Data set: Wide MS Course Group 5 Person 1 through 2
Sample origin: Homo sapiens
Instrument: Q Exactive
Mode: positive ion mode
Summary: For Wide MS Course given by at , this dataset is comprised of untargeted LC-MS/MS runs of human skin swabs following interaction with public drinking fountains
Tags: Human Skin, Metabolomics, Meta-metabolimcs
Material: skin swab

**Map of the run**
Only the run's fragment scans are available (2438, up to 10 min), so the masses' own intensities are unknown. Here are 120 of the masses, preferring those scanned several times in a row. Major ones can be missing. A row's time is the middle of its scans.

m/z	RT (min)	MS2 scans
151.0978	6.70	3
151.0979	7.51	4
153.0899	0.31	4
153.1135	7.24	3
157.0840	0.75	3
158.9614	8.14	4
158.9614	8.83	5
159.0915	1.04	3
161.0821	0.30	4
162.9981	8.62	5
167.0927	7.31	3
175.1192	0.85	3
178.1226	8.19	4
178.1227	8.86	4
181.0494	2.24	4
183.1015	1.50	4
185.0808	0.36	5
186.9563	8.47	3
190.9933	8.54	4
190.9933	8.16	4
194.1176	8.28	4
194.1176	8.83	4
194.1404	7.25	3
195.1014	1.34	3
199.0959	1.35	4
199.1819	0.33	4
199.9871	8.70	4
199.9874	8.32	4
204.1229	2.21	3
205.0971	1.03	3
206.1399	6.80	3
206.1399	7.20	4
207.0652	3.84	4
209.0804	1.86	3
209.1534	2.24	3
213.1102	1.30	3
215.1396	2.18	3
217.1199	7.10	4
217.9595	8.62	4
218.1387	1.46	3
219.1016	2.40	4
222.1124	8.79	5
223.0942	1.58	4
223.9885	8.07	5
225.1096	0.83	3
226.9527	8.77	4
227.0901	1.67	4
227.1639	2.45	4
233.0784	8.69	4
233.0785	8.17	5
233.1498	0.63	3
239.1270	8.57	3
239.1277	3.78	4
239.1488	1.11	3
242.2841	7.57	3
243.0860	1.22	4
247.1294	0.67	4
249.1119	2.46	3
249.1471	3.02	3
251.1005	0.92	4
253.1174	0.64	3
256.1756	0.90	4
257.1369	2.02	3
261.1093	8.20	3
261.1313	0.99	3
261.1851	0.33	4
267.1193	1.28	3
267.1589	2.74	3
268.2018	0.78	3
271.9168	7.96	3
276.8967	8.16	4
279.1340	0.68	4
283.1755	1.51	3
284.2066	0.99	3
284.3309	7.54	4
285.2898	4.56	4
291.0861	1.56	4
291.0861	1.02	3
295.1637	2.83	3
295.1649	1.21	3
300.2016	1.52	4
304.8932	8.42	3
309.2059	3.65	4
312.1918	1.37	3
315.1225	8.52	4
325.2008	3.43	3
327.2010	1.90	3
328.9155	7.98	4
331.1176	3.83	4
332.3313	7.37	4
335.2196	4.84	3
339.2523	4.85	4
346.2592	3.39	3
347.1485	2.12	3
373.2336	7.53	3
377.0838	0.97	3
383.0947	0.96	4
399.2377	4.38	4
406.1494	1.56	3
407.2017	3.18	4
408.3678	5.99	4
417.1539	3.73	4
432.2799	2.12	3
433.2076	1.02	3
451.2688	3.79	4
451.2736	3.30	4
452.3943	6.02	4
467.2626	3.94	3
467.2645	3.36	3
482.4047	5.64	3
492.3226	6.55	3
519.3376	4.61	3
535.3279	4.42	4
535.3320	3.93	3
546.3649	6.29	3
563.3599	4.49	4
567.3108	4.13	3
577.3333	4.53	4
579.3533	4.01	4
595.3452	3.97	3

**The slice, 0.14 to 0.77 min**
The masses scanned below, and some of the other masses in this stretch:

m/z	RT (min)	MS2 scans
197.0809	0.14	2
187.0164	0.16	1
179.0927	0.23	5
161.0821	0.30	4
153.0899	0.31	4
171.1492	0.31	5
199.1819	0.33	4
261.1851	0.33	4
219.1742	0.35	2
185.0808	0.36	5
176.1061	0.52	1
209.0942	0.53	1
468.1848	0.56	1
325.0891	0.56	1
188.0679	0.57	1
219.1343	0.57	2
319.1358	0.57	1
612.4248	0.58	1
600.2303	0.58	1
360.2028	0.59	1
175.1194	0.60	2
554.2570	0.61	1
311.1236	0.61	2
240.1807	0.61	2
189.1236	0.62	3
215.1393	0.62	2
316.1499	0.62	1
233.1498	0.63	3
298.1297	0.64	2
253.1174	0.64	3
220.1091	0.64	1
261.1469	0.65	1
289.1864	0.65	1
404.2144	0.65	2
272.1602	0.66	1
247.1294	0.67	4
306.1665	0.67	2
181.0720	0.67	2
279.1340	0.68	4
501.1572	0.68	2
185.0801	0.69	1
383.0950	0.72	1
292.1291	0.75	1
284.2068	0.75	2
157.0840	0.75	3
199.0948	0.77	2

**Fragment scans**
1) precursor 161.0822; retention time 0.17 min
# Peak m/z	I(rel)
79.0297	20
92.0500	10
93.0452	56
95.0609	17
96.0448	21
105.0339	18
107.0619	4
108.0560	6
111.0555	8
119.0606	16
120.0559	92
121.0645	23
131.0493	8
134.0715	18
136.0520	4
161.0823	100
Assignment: Composition C8H9N4+; not identified further. Estimated probability 0.97.
Assigned peaks:
- 79.0297 C4H3N2+ loss of C4H6N2
- 92.0500 C6H6N+ loss of C2H3N3
- 93.0452 C5H5N2+ loss of C3H4N2
- 95.0609 C5H7N2+ loss of C3H2N2
- 108.0560 C5H6N3+ loss of C3H3N
- 119.0606 C7H7N2+ loss of CH2N2
- 120.0559 C6H6N3+ loss of C2H3N
- 121.0645 C6H7N3+•
- 134.0715 C7H8N3+ loss of HCN
- 161.0823 C8H9N4+ (precursor)

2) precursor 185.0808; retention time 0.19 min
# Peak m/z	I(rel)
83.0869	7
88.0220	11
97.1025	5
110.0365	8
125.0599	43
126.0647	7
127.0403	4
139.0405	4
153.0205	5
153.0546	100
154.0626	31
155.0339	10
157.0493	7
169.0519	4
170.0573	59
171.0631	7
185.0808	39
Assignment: Likely formula C9H12O4 ([M+H]+, ion C9H13O4+). Estimated probability 0.99. Likely class: Phenols.
Assigned peaks:
- 125.0599 C7H9O2+ loss of C2H4O2
- 153.0546 C8H9O3+ loss of CH4O
- 154.0626 C8H10O3+•
- 155.0339 C7H7O4+ loss of C2H6
- 157.0493 C7H9O4+ loss of C2H4
- 170.0573 C8H10O4+•
- 185.0808 C9H13O4+ (precursor)

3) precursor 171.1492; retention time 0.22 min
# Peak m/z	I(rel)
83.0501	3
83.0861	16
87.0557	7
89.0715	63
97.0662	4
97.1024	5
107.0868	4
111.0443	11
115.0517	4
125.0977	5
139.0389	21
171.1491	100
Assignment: Likely formula C9H18N2O ([M+H]+, ion C9H19N2O+). Estimated probability 0.90.
Candidates for C9H18N2O [M+H]+, with the chance of each:
- 3-Cyclohexyl-1,1-dimethylurea, CN(C)C(=O)NC1CCCCC1 25%
- 1-Cyclohexyl-3-ethylurea, CCNC(=O)NC1CCCCC1 5%
- other 70%
Assigned peaks:
- 83.0501 C5H7O+ loss of C4H12N2
- 83.0861 C6H11+ loss of C3H8N2O
- 87.0557 C3H7N2O+ loss of C6H12
- 89.0715 C3H9N2O+ loss of C6H10
- 171.1491 C9H19N2O+ (precursor)

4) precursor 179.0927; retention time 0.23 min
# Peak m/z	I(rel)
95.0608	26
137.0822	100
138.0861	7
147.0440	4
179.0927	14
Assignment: Composition C8H11N4O+; not identified further. Estimated probability 1.00.
Assigned peaks:
- 95.0608 C5H7N2+ loss of C3H4N2O
- 137.0822 C6H9N4+ loss of C2H2O
- 179.0927 C8H11N4O+ (precursor)

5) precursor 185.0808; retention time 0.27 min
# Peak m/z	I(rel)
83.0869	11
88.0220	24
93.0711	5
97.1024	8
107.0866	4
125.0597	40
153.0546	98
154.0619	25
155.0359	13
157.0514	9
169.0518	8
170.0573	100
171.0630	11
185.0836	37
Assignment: Likely formula C9H12O4 ([M+H]+, ion C9H13O4+). Estimated probability 0.99. Likely class: Phenols.
Assigned peaks:
- 107.0866 C8H11+ loss of CH2O4
- 125.0597 C7H9O2+ loss of C2H4O2
- 153.0546 C8H9O3+ loss of CH4O
- 154.0619 C8H10O3+•
- 170.0573 C8H10O4+•

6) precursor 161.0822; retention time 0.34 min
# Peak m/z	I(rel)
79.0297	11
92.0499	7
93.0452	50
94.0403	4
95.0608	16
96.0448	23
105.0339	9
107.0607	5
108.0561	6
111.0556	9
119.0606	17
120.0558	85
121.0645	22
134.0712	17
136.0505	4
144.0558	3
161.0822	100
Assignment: Composition C8H9N4+; not identified further. Estimated probability 0.97.
Assigned peaks:
- 79.0297 C4H3N2+ loss of C4H6N2
- 92.0499 C6H6N+ loss of C2H3N3
- 93.0452 C5H5N2+ loss of C3H4N2
- 94.0403 C4H4N3+ loss of C4H5N
- 95.0608 C5H7N2+ loss of C3H2N2
- 107.0607 C6H7N2+ loss of C2H2N2
- 108.0561 C5H6N3+ loss of C3H3N
- 119.0606 C7H7N2+ loss of CH2N2
- 120.0558 C6H6N3+ loss of C2H3N
- 121.0645 C6H7N3+•
- 134.0712 C7H8N3+ loss of HCN
- 144.0558 C8H6N3+ loss of NH3
- 161.0822 C8H9N4+ (precursor)

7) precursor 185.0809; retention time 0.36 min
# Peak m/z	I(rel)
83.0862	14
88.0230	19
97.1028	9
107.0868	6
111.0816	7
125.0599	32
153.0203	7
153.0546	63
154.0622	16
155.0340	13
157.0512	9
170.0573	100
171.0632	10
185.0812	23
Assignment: Likely formula C9H12O4 ([M+H]+, ion C9H13O4+). Estimated probability 0.98. Likely class: Phenols.
Assigned peaks:
- 83.0862 C6H11+ loss of C3H2O4
- 125.0599 C7H9O2+ loss of C2H4O2
- 153.0546 C8H9O3+ loss of CH4O
- 154.0622 C8H10O3+•
- 155.0340 C7H7O4+ loss of C2H6
- 170.0573 C8H10O4+•
- 185.0812 C9H13O4+ (precursor)

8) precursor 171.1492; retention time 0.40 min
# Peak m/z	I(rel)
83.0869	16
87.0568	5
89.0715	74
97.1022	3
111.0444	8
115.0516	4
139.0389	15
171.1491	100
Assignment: Likely formula C9H18N2O ([M+H]+, ion C9H19N2O+). Estimated probability 0.90.
Candidates for C9H18N2O [M+H]+, with the chance of each:
- 3-Cyclohexyl-1,1-dimethylurea, CN(C)C(=O)NC1CCCCC1 25%
- 1-Cyclohexyl-3-ethylurea, CCNC(=O)NC1CCCCC1 5%
- other 70%
Assigned peaks:
- 89.0715 C3H9N2O+ loss of C6H10
- 97.1022 C7H13+ loss of C2H6N2O
- 171.1491 C9H19N2O+ (precursor)

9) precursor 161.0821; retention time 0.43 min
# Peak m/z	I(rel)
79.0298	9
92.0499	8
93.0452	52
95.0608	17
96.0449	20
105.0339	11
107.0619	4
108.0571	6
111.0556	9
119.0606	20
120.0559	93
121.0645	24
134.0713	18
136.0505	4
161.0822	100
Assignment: Composition C8H9N4+; not identified further. Estimated probability 0.97.
Assigned peaks:
- 79.0298 C4H3N2+ loss of C4H6N2
- 92.0499 C6H6N+ loss of C2H3N3
- 93.0452 C5H5N2+ loss of C3H4N2
- 95.0608 C5H7N2+ loss of C3H2N2
- 119.0606 C7H7N2+ loss of CH2N2
- 120.0559 C6H6N3+ loss of C2H3N
- 121.0645 C6H7N3+•
- 134.0713 C7H8N3+ loss of HCN
- 161.0822 C8H9N4+ (precursor)

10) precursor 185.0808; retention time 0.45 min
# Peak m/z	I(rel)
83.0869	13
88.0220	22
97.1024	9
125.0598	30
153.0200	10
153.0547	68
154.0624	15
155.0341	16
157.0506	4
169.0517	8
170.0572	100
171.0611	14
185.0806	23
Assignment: Likely formula C9H12O4 ([M+H]+, ion C9H13O4+). Estimated probability 0.99. Likely class: Phenols.
Assigned peaks:
- 125.0598 C7H9O2+ loss of C2H4O2
- 153.0547 C8H9O3+ loss of CH4O
- 154.0624 C8H10O3+•
- 155.0341 C7H7O4+ loss of C2H6
- 157.0506 C7H9O4+ loss of C2H4
- 170.0572 C8H10O4+•
- 185.0806 C9H13O4+ (precursor)

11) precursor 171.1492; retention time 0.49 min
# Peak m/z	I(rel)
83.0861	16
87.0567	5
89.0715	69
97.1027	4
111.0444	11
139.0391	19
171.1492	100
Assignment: Likely formula C9H18N2O ([M+H]+, ion C9H19N2O+). Estimated probability 0.90.
Candidates for C9H18N2O [M+H]+, with the chance of each:
- 3-Cyclohexyl-1,1-dimethylurea, CN(C)C(=O)NC1CCCCC1 25%
- 1-Cyclohexyl-3-ethylurea, CCNC(=O)NC1CCCCC1 5%
- other 70%
Assigned peaks:
- 83.0861 C6H11+ loss of C3H8N2O
- 89.0715 C3H9N2O+ loss of C6H10
- 171.1492 C9H19N2O+ (precursor)

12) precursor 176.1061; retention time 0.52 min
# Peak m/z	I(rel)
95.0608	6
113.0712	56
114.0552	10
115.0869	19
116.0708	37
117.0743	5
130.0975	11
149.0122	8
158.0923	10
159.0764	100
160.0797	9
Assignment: Formula: undetermined. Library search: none.

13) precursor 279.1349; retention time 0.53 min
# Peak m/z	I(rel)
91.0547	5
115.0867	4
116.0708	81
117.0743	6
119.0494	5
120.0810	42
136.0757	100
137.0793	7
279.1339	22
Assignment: [M+H]+ of C14H18N2O4. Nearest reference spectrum tyrosyl-proline, NC(Cc1ccc(O)cc1)C(=O)N1CCCC1C(=O)O; the fit is partial, so an isomer is as likely. Compound class: Organic acids and derivatives > Carboxylic acids and derivatives.
Assigned peaks:
- 91.0547 C7H7+ loss of C7H12N2O4
- 116.0708 C5H10NO2+ loss of C9H9NO2
- 119.0494 C8H7O+ loss of C6H12N2O3
- 120.0810 C8H10N+ loss of C6H9NO4
- 136.0757 C8H10NO+ loss of C6H9NO3
- 279.1339 C14H19N2O4+ (precursor)

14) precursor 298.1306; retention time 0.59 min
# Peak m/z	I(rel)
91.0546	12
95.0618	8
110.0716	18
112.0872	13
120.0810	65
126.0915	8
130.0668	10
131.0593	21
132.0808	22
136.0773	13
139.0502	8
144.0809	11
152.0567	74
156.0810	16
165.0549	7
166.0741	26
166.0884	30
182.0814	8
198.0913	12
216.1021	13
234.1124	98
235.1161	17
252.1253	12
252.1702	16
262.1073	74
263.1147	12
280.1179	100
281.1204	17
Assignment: Likely formula C14H19NO6 ([M+H]+, ion C14H20NO6+). Estimated probability 0.94. Likely class: Carboxylic acids and derivatives.
Assigned peaks:
- 91.0546 C7H7+
- 120.0810 C8H10N+ loss of C6H10O6
- 126.0915 C7H12NO+ loss of C7H8O5
- 132.0808 C9H10N+ loss of C5H10O6
- 144.0809 C10H10N+ loss of C4H10O6
- 156.0810 C11H10N+
- 165.0549 C9H9O3+ loss of C5H11NO3
- 182.0814 C9H12NO3+ loss of C5H8O3
- 198.0913 C13H12NO+
- 216.1021 C13H14NO2+
- 234.1124 C13H16NO3+ loss of CH2O2 + H2O
- 262.1073 C14H16NO4+ loss of 2 H2O
- 263.1147 C14H17NO4+•
- 280.1179 C14H18NO5+ loss of H2O

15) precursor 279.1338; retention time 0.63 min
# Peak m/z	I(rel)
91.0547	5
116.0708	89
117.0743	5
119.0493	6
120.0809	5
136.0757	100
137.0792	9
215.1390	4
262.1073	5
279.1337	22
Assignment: Neutral formula C14H18N2O4 ([M+H]+); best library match tyrosyl-proline, SMILES NC(Cc1ccc(O)cc1)C(=O)N1CCCC1C(=O)O. Compound class: Organic acids and derivatives > Carboxylic acids and derivatives.
Assigned peaks:
- 91.0547 C7H7+ benzyl/tropylium
- 116.0708 C5H10NO2+ (piece *N1CCCC1C(=O)O)
- 119.0493 C8H7O+ loss of C6H12N2O3
- 120.0809 C8H10N+ phenylalanine immonium
- 136.0757 C8H10NO+ tyrosine immonium
- 262.1073 C14H16NO4+ loss of NH3
- 279.1337 C14H19N2O4+ (precursor)

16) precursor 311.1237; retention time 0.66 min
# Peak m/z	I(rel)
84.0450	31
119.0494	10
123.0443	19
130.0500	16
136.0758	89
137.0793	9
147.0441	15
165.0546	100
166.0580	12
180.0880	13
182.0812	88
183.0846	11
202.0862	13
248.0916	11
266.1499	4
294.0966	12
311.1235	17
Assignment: Glutamyltyrosine, C14H18N2O6, [M+H]+, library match (level 2). SMILES NC(CCC(O)=NC(Cc1ccc(O)cc1)C(=O)O)C(=O)O. Class: Organic acids and derivatives > Carboxylic acids and derivatives.
Assigned peaks:
- 84.0450 C4H6NO+
- 119.0494 C8H7O+ loss of C6H12N2O5
- 123.0443 C7H7O2+ loss of C7H12N2O4
- 130.0500 C5H8NO3+ loss of C9H11NO3
- 136.0758 C8H10NO+ tyrosine immonium
- 147.0441 C9H7O2+ loss of C5H12N2O4
- 165.0546 C9H9O3+ (piece *C(Cc1ccc(O)cc1)C(=O)O)
- 182.0812 C9H12NO3+ loss of C5H7NO3
- 202.0862 C12H12NO2+ loss of C2H7NO4
- 248.0916 C13H14NO4+ loss of CH5NO2
- 294.0966 C14H16NO6+ loss of NH3
- 311.1235 C14H19N2O6+ (precursor)

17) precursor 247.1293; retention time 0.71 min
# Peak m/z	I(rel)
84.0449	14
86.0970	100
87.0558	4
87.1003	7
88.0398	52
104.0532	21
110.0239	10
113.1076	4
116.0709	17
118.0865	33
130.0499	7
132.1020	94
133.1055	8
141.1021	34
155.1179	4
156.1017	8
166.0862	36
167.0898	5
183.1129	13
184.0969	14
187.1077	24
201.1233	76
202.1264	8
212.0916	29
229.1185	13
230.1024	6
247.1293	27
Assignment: Neutral formula C10H18N2O5 ([M+H]+); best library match aspartylleucine, SMILES CC(C)CC(NC(=O)C(N)CC(=O)O)C(=O)O. No standard was run, so an isomer is possible. Class: Organic acids and derivatives / Carboxylic acids and derivatives.
Assigned peaks:
- 84.0449 C4H6NO+ loss of C6H13NO4
- 86.0970 C5H12N+ loss of C5H7NO5
- 87.0558 C3H7N2O+ loss of C7H12O4
- 88.0398 C3H6NO2+ loss of C7H13NO3
- 110.0239 C5H4NO2+
- 113.1076 C6H13N2+ loss of C4H6O5
- 116.0709 C5H10NO2+ loss of C5H9NO3
- 132.1020 C6H14NO2+ loss of C4H5NO3
- 141.1021 C7H13N2O+ loss of C3H6O4
- 155.1179 C8H15N2O+ loss of C2H4O4
- 156.1017 C8H14NO2+ loss of C2H5NO3
- 166.0862 C9H12NO2+
- 183.1129 C9H15N2O2+ loss of CH2O2 + H2O
- 184.0969 C9H14NO3+ loss of CH5NO2
- 187.1077 C8H15N2O3+ loss of C2H4O2
- 201.1233 C9H17N2O3+ loss of CH2O2
- 212.0916 C10H14NO4+ loss of H2O + NH3
- 229.1185 C10H17N2O4+ loss of H2O
- 247.1293 C10H19N2O5+ (precursor)

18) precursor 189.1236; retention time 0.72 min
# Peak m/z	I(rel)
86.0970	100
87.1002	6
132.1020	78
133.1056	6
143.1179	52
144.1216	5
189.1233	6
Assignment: Composition C8H17N2O3+; not identified further. Estimated probability 1.00. Likely class: Carboxylic acids and derivatives.
Assigned peaks:
- 86.0970 C5H12N+ loss of C3H5NO3
- 132.1020 C6H14NO2+ loss of C2H3NO
- 143.1179 C7H15N2O+ loss of CH2O2
- 189.1233 C8H17N2O3+ (precursor)

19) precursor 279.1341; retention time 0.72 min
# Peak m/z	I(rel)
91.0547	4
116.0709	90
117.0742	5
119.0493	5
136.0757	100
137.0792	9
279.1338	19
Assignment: Level 2: tyrosyl-proline | C14H18N2O4 | [M+H]+ | NC(Cc1ccc(O)cc1)C(=O)N1CCCC1C(=O)O. (Organic acids and derivatives / Carboxylic acids and derivatives).
Assigned peaks:
- 91.0547 C7H7+ benzyl/tropylium
- 116.0709 C5H10NO2+ (piece *N1CCCC1C(=O)O)
- 119.0493 C8H7O+ loss of C6H12N2O3
- 136.0757 C8H10NO+ tyrosine immonium
- 279.1338 C14H19N2O4+ (precursor)

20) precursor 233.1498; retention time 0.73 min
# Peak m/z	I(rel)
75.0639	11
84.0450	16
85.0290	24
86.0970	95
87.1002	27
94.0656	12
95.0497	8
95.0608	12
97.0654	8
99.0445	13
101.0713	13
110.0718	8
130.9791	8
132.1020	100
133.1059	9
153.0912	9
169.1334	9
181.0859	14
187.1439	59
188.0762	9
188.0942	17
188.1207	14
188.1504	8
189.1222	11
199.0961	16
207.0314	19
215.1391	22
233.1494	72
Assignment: Likely formula C10H20N2O4 ([M+H]+, ion C10H21N2O4+). Estimated probability 0.98. Likely class: Carboxylic acids and derivatives.
Assigned peaks:
- 84.0450 C4H6NO+ loss of C6H15NO3
- 85.0290 C4H5O2+ loss of C6H16N2O2
- 86.0970 C5H12N+ loss of C5H9NO4
- 94.0656 C6H8N+
- 95.0497 C6H7O+
- 95.0608 C5H7N2+
- 97.0654 C6H9O+ loss of C4H12N2O3
- 99.0445 C5H7O2+ loss of C5H14N2O2
- 101.0713 C4H9N2O+ loss of C6H12O3
- 132.1020 C6H14NO2+ loss of C4H7NO2
- 153.0912 C9H13O2+
- 169.1334 C9H17N2O+ loss of CH2O2 + H2O
- 187.1439 C9H19N2O2+ loss of CH2O2
- 215.1391 C10H19N2O3+ loss of H2O
- 233.1494 C10H21N2O4+ (precursor)

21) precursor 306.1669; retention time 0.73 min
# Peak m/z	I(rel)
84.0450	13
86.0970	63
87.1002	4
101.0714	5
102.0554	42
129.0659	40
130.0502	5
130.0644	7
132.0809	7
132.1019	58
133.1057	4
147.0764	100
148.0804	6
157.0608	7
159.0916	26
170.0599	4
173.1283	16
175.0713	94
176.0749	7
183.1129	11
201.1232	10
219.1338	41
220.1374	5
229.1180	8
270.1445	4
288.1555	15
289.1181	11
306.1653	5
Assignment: Likely formula C12H23N3O6 ([M+H]+, ion C12H24N3O6+). Estimated probability 1.00. Likely class: Polypeptides.
Candidates for C12H23N3O6 [M+H]+, with the chance of each:
- Ser-Ser-Leu, CC(C)CC(NC(=O)C(CO)NC(=O)C(N)CO)C(=O)O 14%
- Ser-Ser-Ile, CCC(C)C(NC(=O)C(CO)NC(=O)C(N)CO)C(=O)O 7%
- other 79%
Assigned peaks:
- 84.0450 C4H6NO+
- 86.0970 C5H12N+
- 101.0714 C4H9N2O+
- 102.0554 C4H8NO2+
- 129.0659 C5H9N2O2+ loss of C7H15NO4
- 130.0502 C5H8NO3+ loss of C7H16N2O3
- 130.0644 C9H8N+
- 132.0809 C9H10N+
- 132.1019 C6H14NO2+ loss of C6H10N2O4
- 147.0764 C5H11N2O3+ loss of C7H13NO3
- 157.0608 C6H9N2O3+ loss of C6H15NO3
- 159.0916 C10H11N2+
- 173.1283 C8H17N2O2+ loss of C4H7NO4
- 175.0713 C6H11N2O4+ loss of C6H13NO2
- 183.1129 C9H15N2O2+ loss of C3H9NO4
- 201.1232 C9H17N2O3+ loss of C3H7NO3
- 219.1338 C9H19N2O4+ loss of C3H5NO2
- 229.1180 C10H17N2O4+ loss of C2H7NO2
- 270.1445 C12H20N3O4+ loss of 2 H2O
- 288.1555 C12H22N3O5+ loss of H2O
- 306.1653 C12H24N3O6+ (precursor)

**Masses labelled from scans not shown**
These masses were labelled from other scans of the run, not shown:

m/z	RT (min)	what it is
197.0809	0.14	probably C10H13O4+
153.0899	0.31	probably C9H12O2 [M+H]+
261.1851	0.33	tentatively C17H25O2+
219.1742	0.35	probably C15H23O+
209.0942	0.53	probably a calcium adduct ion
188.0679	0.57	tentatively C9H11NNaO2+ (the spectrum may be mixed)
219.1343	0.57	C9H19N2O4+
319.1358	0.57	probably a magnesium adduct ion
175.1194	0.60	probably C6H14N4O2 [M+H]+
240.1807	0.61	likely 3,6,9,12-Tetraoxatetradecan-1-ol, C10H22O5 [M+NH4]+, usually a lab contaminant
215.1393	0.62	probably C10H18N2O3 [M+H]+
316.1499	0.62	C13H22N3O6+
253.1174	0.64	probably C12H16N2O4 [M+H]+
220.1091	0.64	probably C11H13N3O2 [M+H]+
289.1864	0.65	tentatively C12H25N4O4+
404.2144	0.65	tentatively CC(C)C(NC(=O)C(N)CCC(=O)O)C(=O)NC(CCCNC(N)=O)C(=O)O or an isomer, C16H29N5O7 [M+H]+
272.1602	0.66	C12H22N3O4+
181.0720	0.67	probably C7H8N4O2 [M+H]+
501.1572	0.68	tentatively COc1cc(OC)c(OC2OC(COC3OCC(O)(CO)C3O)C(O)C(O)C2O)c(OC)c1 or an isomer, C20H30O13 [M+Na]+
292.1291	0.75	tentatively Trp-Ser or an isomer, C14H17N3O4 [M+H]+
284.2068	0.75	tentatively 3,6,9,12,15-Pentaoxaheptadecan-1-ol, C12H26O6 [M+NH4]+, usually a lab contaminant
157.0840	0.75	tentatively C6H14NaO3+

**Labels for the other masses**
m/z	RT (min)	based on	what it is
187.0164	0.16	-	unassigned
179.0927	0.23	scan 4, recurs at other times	C8H11N4O+ (perhaps background, or a peak's tail)
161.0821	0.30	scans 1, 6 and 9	C8H9N4+
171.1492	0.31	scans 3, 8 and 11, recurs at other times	probably C9H18N2O [M+H]+ (perhaps background, or a peak's tail)
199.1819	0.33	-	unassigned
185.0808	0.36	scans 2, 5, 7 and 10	probably C9H12O4 [M+H]+
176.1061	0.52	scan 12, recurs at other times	unassigned (perhaps background, or a peak's tail)
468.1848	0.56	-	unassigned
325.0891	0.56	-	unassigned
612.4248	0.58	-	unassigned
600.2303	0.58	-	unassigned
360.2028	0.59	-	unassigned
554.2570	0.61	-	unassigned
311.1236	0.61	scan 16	putatively Glutamyltyrosine, C14H18N2O6 [M+H]+
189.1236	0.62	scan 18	C8H17N2O3+
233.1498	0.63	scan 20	probably C10H20N2O4 [M+H]+
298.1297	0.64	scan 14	probably C14H19NO6 [M+H]+
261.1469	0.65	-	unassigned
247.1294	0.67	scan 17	putatively aspartylleucine or an isomer, C10H18N2O5 [M+H]+
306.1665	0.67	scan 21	probably C12H23N3O6 [M+H]+
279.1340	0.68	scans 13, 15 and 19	putatively tyrosyl-proline, C14H18N2O4 [M+H]+
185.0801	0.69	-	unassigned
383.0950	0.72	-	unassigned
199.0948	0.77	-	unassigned